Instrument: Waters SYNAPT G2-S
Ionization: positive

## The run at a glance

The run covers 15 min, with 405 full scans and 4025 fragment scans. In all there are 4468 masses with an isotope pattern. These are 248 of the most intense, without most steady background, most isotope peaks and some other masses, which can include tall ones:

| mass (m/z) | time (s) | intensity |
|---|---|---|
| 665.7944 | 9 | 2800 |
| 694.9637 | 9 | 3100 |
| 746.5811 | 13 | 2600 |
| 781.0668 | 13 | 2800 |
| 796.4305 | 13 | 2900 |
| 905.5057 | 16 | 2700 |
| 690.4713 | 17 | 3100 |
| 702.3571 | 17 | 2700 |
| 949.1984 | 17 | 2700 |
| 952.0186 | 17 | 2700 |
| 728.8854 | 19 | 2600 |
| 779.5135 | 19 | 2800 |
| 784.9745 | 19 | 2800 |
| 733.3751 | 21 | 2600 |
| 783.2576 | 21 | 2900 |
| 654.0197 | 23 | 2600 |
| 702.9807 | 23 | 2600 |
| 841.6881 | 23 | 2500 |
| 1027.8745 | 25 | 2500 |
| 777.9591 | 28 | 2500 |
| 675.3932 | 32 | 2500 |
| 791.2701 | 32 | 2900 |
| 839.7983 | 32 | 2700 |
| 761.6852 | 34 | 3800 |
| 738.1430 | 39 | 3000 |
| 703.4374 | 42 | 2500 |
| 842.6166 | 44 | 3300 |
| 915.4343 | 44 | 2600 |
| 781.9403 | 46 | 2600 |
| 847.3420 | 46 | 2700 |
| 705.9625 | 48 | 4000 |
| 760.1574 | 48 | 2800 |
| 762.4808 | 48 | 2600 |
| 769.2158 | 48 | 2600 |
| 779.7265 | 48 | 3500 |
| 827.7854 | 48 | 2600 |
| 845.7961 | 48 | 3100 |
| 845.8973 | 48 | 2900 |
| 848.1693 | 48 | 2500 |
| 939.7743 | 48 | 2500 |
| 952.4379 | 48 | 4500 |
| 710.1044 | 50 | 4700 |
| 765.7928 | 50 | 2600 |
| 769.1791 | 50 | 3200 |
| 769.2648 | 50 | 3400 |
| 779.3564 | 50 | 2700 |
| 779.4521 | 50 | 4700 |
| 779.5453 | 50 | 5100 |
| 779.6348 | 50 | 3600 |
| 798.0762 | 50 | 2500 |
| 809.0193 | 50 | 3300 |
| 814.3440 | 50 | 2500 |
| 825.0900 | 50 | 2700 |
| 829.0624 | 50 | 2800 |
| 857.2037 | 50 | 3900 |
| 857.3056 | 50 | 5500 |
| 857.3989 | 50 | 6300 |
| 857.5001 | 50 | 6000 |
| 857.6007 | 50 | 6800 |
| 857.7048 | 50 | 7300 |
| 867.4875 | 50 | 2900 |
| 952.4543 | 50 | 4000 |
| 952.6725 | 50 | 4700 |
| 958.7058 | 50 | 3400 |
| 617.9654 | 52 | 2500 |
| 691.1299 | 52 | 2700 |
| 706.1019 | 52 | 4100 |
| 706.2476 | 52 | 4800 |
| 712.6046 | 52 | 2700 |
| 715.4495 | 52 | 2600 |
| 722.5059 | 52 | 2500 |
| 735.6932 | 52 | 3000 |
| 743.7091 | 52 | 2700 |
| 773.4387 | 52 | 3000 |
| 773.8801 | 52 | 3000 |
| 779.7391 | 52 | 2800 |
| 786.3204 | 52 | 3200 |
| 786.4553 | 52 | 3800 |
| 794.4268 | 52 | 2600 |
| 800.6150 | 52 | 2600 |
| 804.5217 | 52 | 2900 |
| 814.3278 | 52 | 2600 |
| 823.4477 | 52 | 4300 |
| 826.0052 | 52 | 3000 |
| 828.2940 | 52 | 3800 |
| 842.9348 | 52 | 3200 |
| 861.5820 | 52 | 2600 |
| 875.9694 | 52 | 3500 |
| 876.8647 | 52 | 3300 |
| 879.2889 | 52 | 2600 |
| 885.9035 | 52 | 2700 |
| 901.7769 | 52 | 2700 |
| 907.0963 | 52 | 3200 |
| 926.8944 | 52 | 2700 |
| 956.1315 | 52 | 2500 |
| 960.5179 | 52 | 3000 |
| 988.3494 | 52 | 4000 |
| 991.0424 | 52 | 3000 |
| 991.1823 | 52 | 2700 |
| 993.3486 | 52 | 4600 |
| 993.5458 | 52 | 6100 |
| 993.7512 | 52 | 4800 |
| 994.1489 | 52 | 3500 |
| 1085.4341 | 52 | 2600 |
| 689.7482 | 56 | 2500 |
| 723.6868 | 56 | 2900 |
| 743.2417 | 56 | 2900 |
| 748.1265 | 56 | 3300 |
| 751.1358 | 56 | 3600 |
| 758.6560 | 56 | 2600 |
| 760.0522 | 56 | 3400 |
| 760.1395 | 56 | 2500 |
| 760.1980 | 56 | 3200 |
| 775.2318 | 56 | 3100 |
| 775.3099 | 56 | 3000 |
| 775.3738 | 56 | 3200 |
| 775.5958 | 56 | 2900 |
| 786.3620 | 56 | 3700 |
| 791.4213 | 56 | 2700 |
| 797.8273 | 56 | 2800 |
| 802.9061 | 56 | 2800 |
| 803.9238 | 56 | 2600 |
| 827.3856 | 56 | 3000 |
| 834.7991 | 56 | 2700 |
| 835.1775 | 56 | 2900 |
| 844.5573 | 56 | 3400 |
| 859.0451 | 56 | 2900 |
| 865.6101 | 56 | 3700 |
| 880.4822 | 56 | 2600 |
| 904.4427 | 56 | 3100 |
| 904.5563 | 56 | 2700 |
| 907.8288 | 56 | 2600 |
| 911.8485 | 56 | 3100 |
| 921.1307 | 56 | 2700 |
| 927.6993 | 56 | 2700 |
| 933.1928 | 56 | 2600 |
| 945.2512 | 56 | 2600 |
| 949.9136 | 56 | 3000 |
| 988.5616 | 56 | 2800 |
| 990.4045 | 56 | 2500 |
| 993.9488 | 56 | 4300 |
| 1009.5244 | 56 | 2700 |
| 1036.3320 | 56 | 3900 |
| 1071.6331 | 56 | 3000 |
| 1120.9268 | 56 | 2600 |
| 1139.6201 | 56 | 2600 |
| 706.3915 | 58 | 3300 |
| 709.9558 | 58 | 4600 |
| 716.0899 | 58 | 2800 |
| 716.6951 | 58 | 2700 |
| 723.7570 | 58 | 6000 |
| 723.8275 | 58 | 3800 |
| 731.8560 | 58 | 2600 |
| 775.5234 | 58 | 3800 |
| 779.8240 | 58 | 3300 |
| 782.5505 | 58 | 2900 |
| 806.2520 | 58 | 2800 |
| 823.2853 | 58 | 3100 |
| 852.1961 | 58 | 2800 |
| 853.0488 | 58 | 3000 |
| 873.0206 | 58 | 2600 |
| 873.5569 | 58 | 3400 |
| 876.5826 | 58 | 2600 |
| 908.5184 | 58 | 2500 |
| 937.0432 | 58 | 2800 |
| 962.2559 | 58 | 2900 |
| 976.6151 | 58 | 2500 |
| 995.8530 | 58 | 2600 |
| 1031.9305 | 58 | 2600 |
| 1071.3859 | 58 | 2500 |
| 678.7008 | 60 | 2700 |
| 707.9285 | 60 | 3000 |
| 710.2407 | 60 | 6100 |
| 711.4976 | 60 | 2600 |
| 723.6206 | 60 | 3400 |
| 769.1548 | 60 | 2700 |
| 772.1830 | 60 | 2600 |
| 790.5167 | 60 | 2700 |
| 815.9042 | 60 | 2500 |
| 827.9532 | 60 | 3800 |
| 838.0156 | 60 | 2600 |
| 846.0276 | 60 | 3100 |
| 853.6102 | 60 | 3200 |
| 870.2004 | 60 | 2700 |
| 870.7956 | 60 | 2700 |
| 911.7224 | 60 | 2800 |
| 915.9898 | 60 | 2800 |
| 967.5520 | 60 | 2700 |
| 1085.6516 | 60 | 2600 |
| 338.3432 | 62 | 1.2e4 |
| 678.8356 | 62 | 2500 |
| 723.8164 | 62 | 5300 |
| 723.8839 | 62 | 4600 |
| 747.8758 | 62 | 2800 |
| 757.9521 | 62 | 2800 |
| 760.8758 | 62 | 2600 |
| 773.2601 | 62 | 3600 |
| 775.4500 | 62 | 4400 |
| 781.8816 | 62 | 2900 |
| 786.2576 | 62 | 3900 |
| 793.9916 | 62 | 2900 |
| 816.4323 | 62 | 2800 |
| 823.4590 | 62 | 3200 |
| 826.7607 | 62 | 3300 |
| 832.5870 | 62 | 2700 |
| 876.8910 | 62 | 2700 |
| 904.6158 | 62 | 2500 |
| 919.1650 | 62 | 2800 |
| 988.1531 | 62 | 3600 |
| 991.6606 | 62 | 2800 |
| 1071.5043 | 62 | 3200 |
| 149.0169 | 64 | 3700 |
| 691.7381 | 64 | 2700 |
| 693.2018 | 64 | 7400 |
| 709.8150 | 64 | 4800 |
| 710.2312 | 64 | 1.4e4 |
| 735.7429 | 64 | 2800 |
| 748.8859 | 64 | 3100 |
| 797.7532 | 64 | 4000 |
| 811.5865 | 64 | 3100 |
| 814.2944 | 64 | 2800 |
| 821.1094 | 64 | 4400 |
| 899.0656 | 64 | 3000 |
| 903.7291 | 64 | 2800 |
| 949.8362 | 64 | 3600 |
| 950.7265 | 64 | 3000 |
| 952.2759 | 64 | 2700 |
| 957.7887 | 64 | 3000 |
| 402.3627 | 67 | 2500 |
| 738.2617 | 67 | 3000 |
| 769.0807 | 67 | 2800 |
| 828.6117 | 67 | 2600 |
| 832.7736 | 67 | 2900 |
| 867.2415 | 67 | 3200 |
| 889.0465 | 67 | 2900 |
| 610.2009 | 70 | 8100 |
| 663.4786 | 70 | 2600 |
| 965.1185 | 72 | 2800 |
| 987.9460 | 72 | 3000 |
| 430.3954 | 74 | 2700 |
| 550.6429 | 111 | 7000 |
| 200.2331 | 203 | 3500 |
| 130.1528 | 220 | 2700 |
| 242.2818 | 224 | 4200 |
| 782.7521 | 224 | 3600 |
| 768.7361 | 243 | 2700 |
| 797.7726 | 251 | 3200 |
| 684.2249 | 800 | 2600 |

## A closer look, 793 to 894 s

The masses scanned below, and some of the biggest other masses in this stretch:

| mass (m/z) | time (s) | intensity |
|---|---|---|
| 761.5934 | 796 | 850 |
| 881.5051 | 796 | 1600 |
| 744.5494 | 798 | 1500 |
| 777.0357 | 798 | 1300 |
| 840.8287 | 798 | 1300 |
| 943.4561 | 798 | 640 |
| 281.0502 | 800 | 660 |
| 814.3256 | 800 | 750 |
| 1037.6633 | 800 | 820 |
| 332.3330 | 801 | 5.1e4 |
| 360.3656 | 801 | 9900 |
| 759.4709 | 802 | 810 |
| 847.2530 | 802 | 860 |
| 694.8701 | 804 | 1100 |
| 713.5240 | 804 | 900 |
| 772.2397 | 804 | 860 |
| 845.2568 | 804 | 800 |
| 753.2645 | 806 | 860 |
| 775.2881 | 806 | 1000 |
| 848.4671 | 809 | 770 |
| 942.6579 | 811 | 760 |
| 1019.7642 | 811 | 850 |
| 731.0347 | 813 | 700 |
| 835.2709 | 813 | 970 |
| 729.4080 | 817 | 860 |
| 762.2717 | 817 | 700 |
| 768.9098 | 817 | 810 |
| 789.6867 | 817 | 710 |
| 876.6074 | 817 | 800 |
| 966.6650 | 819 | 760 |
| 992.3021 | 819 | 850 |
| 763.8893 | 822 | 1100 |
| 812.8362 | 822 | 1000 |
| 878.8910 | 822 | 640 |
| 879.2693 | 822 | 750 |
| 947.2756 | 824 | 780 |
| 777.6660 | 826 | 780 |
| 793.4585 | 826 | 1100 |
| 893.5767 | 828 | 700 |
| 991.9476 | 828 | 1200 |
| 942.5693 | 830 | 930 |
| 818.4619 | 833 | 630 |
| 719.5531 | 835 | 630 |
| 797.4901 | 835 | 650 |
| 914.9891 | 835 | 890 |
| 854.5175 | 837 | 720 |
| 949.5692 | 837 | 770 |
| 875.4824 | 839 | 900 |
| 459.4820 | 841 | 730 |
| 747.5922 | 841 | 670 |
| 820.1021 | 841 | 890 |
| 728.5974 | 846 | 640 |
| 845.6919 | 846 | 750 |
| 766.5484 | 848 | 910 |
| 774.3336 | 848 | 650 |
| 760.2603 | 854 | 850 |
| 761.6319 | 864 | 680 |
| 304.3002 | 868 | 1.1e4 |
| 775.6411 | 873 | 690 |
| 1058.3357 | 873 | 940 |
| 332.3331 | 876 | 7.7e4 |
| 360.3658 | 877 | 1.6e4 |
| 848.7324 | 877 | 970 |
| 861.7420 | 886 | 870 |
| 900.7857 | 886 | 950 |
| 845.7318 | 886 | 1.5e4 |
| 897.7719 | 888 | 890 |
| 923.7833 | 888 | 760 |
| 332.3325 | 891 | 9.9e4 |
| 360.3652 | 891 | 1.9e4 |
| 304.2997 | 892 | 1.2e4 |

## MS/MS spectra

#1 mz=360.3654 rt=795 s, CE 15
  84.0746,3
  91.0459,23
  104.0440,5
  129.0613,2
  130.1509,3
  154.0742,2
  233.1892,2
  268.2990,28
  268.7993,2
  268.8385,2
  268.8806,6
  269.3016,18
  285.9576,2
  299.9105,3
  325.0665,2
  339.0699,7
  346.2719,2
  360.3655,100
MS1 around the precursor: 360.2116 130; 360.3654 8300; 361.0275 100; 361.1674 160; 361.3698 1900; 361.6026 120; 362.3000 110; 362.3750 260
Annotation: Best ion formula, uncertain: C25H46N+. This scan alone may not settle the call.

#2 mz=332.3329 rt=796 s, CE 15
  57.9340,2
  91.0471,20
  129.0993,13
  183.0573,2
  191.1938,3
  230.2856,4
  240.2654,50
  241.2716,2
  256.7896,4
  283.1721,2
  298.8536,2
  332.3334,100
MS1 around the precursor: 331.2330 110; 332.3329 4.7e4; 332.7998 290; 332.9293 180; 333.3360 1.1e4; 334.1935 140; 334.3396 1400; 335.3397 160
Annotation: Tentatively Benzyl-dimethyl-tetradecylammonium, CCCCCCCCCCCCCC[N+](C)(C)Cc1ccccc1 or a related isomer (C23H42N, [M]+). This spectrum alone may not be enough to confirm it.
Fragment ions:
  332.3334 = C23H42N+ (precursor)
  240.2654 = C16H34N+ loss of C7H8

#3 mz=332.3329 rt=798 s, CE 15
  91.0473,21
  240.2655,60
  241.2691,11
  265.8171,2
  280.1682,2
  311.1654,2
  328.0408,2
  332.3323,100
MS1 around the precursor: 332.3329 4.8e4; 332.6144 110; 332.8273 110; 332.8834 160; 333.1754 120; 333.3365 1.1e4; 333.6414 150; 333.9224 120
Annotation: Best ion formula, uncertain: C23H42N+. This spectrum alone may not be enough to confirm it.
Fragment ions:
  332.3323 = C23H42N+ (precursor)
  240.2655 = C16H34N+ loss of C7H8
Chance of each structure for C23H42N [M]+:
  Benzyl-dimethyl-tetradecylammonium, CCCCCCCCCCCCCC[N+](C)(C)Cc1ccccc1, p=0.52
  not listed, p=0.48

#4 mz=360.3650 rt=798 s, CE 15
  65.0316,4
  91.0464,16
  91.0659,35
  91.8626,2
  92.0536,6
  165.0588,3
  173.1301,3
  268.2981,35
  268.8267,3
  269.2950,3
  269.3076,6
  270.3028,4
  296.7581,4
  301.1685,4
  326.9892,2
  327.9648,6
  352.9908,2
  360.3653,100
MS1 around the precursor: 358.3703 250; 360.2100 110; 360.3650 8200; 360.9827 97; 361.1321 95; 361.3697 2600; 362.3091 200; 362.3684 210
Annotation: Best ion formula, uncertain: C25H46N+. This scan alone may not settle the call.

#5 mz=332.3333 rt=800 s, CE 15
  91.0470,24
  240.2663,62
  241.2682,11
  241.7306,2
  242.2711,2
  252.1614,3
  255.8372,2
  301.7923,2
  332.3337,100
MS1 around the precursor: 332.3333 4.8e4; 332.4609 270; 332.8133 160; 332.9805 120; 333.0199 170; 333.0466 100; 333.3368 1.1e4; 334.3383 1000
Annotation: Tentatively Benzyl-dimethyl-tetradecylammonium, CCCCCCCCCCCCCC[N+](C)(C)Cc1ccccc1 or a related isomer (C23H42N, [M]+). This spectrum alone may not be enough to confirm it.
Fragment ions:
  332.3337 = C23H42N+ (precursor)
  240.2663 = C16H34N+ loss of C7H8

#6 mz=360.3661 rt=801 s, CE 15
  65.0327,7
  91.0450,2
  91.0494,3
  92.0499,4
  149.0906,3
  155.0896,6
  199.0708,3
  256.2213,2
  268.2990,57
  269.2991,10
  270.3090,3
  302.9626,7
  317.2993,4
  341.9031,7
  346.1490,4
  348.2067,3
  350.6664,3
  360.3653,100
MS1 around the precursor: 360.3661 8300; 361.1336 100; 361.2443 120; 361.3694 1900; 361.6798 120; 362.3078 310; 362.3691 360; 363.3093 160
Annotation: Tentatively Cetalkonium, CCCCCCCCCCCCCCCC[N+](C)(C)Cc1ccccc1 or a related isomer (C25H46N, [M]+). Class: Benzene and substituted derivatives. This scan alone may not settle the call.
Fragment ions:
  360.3653 = C25H46N+ (precursor)
  268.2990 = C18H38N+ loss of C7H8
  92.0499 = C6H6N+

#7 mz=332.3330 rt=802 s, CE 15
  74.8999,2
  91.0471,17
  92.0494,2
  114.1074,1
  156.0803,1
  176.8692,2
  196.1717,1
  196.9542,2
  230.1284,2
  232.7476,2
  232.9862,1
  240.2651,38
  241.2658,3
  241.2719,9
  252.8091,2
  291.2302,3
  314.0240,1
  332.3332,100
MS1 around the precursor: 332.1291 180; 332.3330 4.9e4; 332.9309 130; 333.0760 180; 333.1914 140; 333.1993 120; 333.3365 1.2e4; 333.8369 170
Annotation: Tentatively Benzyl-dimethyl-tetradecylammonium, CCCCCCCCCCCCCC[N+](C)(C)Cc1ccccc1 or a related isomer (C23H42N, [M]+). This spectrum alone may not be enough to confirm it.
Fragment ions:
  332.3332 = C23H42N+ (precursor)
  240.2651 = C16H34N+ loss of C7H8

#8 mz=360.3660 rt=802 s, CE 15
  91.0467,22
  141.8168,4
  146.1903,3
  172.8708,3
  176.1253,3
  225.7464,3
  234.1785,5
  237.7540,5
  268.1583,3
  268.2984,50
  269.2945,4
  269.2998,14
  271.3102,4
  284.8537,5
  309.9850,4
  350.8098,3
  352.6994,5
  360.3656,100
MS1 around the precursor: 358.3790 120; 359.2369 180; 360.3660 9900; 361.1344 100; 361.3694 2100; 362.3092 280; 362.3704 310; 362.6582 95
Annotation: Tentatively Cetalkonium, CCCCCCCCCCCCCCCC[N+](C)(C)Cc1ccccc1 or a related isomer (C25H46N, [M]+). This scan alone may not settle the call.
Fragment ions:
  268.2984 = C18H38N+ loss of C7H8

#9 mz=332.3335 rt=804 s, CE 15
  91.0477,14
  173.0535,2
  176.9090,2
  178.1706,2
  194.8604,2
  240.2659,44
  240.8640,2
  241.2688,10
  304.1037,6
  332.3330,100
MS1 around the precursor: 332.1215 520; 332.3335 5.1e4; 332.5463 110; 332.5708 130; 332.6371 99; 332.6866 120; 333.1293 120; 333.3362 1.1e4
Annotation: Tentatively Benzyl-dimethyl-tetradecylammonium, CCCCCCCCCCCCCC[N+](C)(C)Cc1ccccc1 or a related isomer (C23H42N, [M]+). This spectrum alone may not be enough to confirm it.
Fragment ions:
  332.3330 = C23H42N+ (precursor)
  240.2659 = C16H34N+ loss of C7H8

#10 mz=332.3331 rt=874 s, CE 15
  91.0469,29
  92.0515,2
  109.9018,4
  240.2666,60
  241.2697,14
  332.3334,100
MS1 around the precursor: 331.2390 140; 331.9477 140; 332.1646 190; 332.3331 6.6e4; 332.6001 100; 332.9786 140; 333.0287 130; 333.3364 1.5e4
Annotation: Tentatively Benzyl-dimethyl-tetradecylammonium, CCCCCCCCCCCCCC[N+](C)(C)Cc1ccccc1 or a related isomer (C23H42N, [M]+). This scan alone may not settle the call.
Fragment ions:
  332.3334 = C23H42N+ (precursor)
  240.2666 = C16H34N+ loss of C7H8

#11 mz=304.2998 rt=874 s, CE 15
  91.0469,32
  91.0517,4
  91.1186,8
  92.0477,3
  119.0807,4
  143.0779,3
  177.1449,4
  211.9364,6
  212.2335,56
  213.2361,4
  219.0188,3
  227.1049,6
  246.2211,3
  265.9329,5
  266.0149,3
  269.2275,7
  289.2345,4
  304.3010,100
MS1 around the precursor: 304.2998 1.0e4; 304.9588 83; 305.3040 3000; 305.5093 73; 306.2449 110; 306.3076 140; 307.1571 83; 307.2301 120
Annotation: Best ion formula, uncertain: C21H38N+.

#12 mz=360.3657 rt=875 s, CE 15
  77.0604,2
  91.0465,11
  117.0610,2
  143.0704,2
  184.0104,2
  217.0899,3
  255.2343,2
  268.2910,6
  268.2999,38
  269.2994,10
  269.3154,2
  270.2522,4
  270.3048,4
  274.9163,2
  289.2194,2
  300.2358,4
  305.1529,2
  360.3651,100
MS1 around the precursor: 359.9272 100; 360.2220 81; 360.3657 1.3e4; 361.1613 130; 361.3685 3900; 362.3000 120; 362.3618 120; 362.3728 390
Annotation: Tentatively Cetalkonium, CCCCCCCCCCCCCCCC[N+](C)(C)Cc1ccccc1 or a related isomer (C25H46N, [M]+). This scan alone may not settle the call.
Fragment ions:
  360.3651 = C25H46N+ (precursor)
  268.2999 = C18H38N+ loss of C7H8

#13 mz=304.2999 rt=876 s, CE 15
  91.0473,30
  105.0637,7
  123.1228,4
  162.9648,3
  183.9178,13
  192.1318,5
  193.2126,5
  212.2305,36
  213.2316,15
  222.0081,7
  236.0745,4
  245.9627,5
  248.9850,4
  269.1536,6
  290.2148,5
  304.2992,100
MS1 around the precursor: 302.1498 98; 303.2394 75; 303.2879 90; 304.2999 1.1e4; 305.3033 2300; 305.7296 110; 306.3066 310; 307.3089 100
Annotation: The ion is C21H38N+. This scan alone may not settle the call.

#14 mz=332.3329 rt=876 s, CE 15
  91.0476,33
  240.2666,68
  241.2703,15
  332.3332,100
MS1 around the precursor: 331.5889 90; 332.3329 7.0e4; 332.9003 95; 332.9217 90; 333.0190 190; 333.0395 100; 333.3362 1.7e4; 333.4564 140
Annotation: Tentatively Benzyl-dimethyl-tetradecylammonium, CCCCCCCCCCCCCC[N+](C)(C)Cc1ccccc1 or a related isomer (C23H42N, [M]+). This scan alone may not settle the call.
Fragment ions:
  332.3332 = C23H42N+ (precursor)
  240.2666 = C16H34N+ loss of C7H8

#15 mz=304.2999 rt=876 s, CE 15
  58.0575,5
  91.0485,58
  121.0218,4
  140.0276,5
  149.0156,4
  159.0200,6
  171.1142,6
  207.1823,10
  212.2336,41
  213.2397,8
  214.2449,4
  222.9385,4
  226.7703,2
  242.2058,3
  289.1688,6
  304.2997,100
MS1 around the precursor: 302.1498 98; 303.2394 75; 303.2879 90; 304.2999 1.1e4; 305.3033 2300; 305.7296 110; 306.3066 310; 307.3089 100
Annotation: The ion is C21H38N+. This scan alone may not settle the call.

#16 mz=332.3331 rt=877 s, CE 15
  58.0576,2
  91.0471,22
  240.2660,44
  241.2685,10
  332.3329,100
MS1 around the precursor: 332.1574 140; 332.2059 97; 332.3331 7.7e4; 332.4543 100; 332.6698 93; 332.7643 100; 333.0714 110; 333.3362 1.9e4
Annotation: Tentatively Benzyl-dimethyl-tetradecylammonium, CCCCCCCCCCCCCC[N+](C)(C)Cc1ccccc1 or a related isomer (C23H42N, [M]+). This scan alone may not settle the call.
Fragment ions:
  332.3329 = C23H42N+ (precursor)
  240.2660 = C16H34N+ loss of C7H8

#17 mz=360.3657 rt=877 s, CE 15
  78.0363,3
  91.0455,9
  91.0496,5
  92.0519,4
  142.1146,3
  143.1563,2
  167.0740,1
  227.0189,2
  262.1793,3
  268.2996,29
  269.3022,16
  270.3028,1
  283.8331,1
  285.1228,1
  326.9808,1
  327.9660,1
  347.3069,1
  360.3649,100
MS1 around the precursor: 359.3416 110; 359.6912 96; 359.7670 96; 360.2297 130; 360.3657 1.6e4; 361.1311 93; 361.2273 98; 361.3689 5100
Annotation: Best ion formula, uncertain: C25H46N+. This scan alone may not settle the call.

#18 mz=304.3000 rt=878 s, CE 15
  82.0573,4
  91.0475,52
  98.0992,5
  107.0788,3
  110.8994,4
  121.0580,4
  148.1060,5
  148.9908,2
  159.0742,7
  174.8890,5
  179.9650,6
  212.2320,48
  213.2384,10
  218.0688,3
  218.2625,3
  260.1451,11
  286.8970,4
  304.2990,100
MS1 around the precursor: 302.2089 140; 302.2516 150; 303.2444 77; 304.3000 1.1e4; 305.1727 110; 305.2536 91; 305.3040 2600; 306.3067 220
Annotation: The ion is C21H38N+. This scan alone may not settle the call. Some main peaks are unassigned, so the spectrum may be mixed.

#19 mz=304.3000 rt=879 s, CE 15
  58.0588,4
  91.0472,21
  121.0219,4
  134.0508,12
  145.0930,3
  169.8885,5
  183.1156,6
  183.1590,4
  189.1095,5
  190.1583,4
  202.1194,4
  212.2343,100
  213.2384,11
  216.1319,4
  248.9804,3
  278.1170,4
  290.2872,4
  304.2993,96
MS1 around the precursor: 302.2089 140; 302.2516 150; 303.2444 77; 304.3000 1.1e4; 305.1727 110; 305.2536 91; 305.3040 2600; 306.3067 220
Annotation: Benzododecinium, CCCCCCCCCCCC[N+](C)(C)Cc1ccccc1 or a close isomer (C21H38N, [M]+). This scan alone may not settle the call.
Fragment ions:
  304.2993 = C21H38N+ (precursor)
  212.2343 = C14H30N+ loss of C7H8
  190.1583 = C13H20N+

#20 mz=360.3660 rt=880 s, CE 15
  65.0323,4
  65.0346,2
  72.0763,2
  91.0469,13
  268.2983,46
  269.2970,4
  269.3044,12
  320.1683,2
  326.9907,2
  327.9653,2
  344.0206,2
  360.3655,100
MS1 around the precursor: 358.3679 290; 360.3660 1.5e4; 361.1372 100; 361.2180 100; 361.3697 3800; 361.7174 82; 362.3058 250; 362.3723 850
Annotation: Tentatively Cetalkonium, CCCCCCCCCCCCCCCC[N+](C)(C)Cc1ccccc1 or a related isomer (C25H46N, [M]+). This scan alone may not settle the call.
Fragment ions:
  268.2983 = C18H38N+ loss of C7H8

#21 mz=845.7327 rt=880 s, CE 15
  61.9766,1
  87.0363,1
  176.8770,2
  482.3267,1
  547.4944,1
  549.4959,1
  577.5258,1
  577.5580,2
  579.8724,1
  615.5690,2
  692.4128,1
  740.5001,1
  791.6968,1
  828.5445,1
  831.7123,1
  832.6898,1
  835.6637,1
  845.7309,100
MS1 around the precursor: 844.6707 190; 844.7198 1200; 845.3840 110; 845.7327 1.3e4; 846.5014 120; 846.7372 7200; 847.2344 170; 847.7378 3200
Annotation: Precursor loses 3 H2O to 791.6968. Formula: undetermined. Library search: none.

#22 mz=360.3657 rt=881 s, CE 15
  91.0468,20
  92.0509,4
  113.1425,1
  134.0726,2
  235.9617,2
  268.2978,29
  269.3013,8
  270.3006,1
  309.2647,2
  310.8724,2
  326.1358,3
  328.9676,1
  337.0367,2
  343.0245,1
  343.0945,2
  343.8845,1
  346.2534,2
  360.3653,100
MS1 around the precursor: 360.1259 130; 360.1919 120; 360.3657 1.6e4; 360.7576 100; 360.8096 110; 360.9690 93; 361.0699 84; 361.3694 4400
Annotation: Best ion formula, uncertain: C25H46N+. This scan alone may not settle the call.

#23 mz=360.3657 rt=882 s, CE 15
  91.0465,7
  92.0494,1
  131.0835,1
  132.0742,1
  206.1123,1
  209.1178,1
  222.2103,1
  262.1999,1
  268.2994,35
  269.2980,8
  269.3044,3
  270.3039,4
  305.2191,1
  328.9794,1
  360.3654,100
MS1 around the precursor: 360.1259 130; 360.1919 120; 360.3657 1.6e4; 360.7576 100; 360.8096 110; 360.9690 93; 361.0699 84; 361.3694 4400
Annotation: Tentatively Cetalkonium, CCCCCCCCCCCCCCCC[N+](C)(C)Cc1ccccc1 or a related isomer (C25H46N, [M]+).
Fragment ions:
  268.2994 = C18H38N+ loss of C7H8

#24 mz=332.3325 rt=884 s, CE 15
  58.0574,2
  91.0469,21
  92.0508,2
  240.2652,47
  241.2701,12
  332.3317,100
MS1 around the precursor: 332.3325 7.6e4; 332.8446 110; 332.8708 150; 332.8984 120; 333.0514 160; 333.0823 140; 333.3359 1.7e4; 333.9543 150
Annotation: Tentatively Benzyl-dimethyl-tetradecylammonium, CCCCCCCCCCCCCC[N+](C)(C)Cc1ccccc1 or a related isomer (C23H42N, [M]+). This scan alone may not settle the call.
Fragment ions:
  332.3317 = C23H42N+ (precursor)
  240.2652 = C16H34N+ loss of C7H8

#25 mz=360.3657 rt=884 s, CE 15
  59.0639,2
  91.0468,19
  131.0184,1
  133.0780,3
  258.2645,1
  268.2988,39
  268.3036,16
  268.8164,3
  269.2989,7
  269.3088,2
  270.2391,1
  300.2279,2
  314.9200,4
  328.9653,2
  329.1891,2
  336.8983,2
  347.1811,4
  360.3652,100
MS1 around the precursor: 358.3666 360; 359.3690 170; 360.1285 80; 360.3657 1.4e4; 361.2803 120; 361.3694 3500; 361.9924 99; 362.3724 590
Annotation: Best ion formula, uncertain: C25H46N+. This scan alone may not settle the call.

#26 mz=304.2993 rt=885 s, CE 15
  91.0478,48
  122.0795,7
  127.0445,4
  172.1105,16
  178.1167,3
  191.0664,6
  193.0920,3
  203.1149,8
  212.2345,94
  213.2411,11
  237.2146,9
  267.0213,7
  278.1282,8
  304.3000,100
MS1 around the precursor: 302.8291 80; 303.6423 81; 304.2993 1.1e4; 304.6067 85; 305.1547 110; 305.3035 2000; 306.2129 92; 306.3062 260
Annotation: Benzododecinium, CCCCCCCCCCCC[N+](C)(C)Cc1ccccc1 or a close isomer (C21H38N, [M]+). Class: Benzene and substituted derivatives. This scan alone may not settle the call.
Fragment ions:
  304.3000 = C21H38N+ (precursor)
  212.2345 = C14H30N+ loss of C7H8

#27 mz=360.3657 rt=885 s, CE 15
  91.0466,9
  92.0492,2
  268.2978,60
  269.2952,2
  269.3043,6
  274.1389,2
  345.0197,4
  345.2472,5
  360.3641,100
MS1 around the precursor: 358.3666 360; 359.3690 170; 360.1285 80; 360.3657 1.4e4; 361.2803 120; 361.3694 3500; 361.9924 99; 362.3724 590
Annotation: Tentatively Cetalkonium, CCCCCCCCCCCCCCCC[N+](C)(C)Cc1ccccc1 or a related isomer (C25H46N, [M]+). This scan alone may not settle the call.
Fragment ions:
  360.3641 = C25H46N+ (precursor)
  268.2978 = C18H38N+ loss of C7H8

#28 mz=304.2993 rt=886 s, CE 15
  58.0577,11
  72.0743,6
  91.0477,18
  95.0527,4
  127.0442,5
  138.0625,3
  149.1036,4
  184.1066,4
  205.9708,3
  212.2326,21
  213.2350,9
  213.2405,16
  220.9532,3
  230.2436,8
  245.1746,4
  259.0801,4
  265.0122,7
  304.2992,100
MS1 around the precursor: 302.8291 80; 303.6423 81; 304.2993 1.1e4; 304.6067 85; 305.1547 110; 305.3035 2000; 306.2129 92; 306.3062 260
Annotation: Best ion formula, uncertain: C21H38N+.

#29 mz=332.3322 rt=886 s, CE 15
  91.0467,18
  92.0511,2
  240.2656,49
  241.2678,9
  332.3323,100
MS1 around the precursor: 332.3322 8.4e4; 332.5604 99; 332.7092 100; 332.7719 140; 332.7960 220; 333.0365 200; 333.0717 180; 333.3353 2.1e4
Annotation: Tentatively Benzyl-dimethyl-tetradecylammonium, CCCCCCCCCCCCCC[N+](C)(C)Cc1ccccc1 or a related isomer (C23H42N, [M]+). This scan alone may not settle the call.
Fragment ions:
  332.3323 = C23H42N+ (precursor)
  240.2656 = C16H34N+ loss of C7H8

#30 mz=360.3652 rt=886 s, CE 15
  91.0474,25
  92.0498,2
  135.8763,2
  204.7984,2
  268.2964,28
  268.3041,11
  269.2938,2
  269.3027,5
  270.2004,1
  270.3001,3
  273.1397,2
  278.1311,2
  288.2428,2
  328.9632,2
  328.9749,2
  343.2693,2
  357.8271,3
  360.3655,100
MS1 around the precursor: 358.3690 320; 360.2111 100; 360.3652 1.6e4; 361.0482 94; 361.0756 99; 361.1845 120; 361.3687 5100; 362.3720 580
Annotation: Best ion formula, uncertain: C25H46N+. This scan alone may not settle the call.

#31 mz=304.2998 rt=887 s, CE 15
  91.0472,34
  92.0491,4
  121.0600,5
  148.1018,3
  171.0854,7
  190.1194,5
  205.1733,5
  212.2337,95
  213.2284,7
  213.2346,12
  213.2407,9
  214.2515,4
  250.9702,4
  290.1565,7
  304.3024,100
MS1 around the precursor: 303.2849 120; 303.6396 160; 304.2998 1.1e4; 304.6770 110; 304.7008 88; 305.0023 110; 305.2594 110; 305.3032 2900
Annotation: The ion is C21H38N+. This scan alone may not settle the call. Some main peaks are unassigned, so the spectrum may be mixed.

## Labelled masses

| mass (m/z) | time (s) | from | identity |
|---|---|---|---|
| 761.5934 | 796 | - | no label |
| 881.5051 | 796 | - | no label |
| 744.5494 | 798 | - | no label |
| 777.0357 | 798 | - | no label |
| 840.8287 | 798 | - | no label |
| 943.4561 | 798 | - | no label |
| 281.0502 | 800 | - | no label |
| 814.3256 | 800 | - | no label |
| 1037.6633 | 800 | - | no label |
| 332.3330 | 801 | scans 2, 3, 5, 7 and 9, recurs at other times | tentatively Benzyl-dimethyl-tetradecylammonium or an isomer, C23H42N [M]+, usually a lab contaminant (perhaps background, or a peak's tail) |
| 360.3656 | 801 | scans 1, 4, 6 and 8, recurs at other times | tentatively Cetalkonium or an isomer, C25H46N [M]+, usually a lab contaminant (perhaps background, or a peak's tail) |
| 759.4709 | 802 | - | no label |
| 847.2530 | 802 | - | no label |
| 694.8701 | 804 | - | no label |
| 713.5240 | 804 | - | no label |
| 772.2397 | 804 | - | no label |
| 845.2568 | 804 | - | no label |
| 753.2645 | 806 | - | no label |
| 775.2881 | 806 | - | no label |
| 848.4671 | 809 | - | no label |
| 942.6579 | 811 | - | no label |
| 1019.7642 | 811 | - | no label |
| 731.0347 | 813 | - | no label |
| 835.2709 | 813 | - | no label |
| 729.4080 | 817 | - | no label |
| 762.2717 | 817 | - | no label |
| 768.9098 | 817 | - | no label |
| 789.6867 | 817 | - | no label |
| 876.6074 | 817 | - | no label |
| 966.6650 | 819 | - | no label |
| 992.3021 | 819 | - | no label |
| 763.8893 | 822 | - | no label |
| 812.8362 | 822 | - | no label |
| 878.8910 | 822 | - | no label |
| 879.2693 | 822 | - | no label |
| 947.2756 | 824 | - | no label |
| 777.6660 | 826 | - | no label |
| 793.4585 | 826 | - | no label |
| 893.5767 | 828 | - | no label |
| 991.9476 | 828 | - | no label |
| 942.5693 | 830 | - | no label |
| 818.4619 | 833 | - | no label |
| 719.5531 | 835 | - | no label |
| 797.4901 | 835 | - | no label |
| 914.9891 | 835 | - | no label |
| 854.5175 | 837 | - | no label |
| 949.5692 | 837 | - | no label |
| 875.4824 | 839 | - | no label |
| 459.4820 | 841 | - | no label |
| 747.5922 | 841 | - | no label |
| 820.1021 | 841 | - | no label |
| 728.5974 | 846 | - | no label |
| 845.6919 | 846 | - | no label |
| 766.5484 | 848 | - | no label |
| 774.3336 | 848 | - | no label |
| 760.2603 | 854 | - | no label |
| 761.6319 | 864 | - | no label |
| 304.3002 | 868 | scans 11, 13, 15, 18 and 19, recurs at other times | likely Benzododecinium or an isomer, C21H38N [M]+, usually a lab contaminant (perhaps background, or a peak's tail) |
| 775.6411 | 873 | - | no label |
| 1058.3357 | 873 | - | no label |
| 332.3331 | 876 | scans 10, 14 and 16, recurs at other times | tentatively Benzyl-dimethyl-tetradecylammonium or an isomer, C23H42N [M]+, usually a lab contaminant (perhaps background, or a peak's tail) |
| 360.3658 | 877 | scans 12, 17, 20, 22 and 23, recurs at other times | tentatively Cetalkonium or an isomer, C25H46N [M]+, usually a lab contaminant (perhaps background, or a peak's tail) |
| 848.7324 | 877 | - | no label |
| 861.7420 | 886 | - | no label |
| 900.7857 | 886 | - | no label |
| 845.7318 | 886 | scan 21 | no label |
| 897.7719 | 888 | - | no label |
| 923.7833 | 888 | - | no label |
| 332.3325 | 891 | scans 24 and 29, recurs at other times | tentatively Benzyl-dimethyl-tetradecylammonium or an isomer, C23H42N [M]+, usually a lab contaminant (perhaps background, or a peak's tail) |
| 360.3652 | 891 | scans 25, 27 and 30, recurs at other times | tentatively Cetalkonium or an isomer, C25H46N [M]+, usually a lab contaminant (perhaps background, or a peak's tail) |
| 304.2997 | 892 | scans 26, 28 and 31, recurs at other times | likely Benzododecinium or an isomer, C21H38N [M]+, usually a lab contaminant (perhaps background, or a peak's tail) |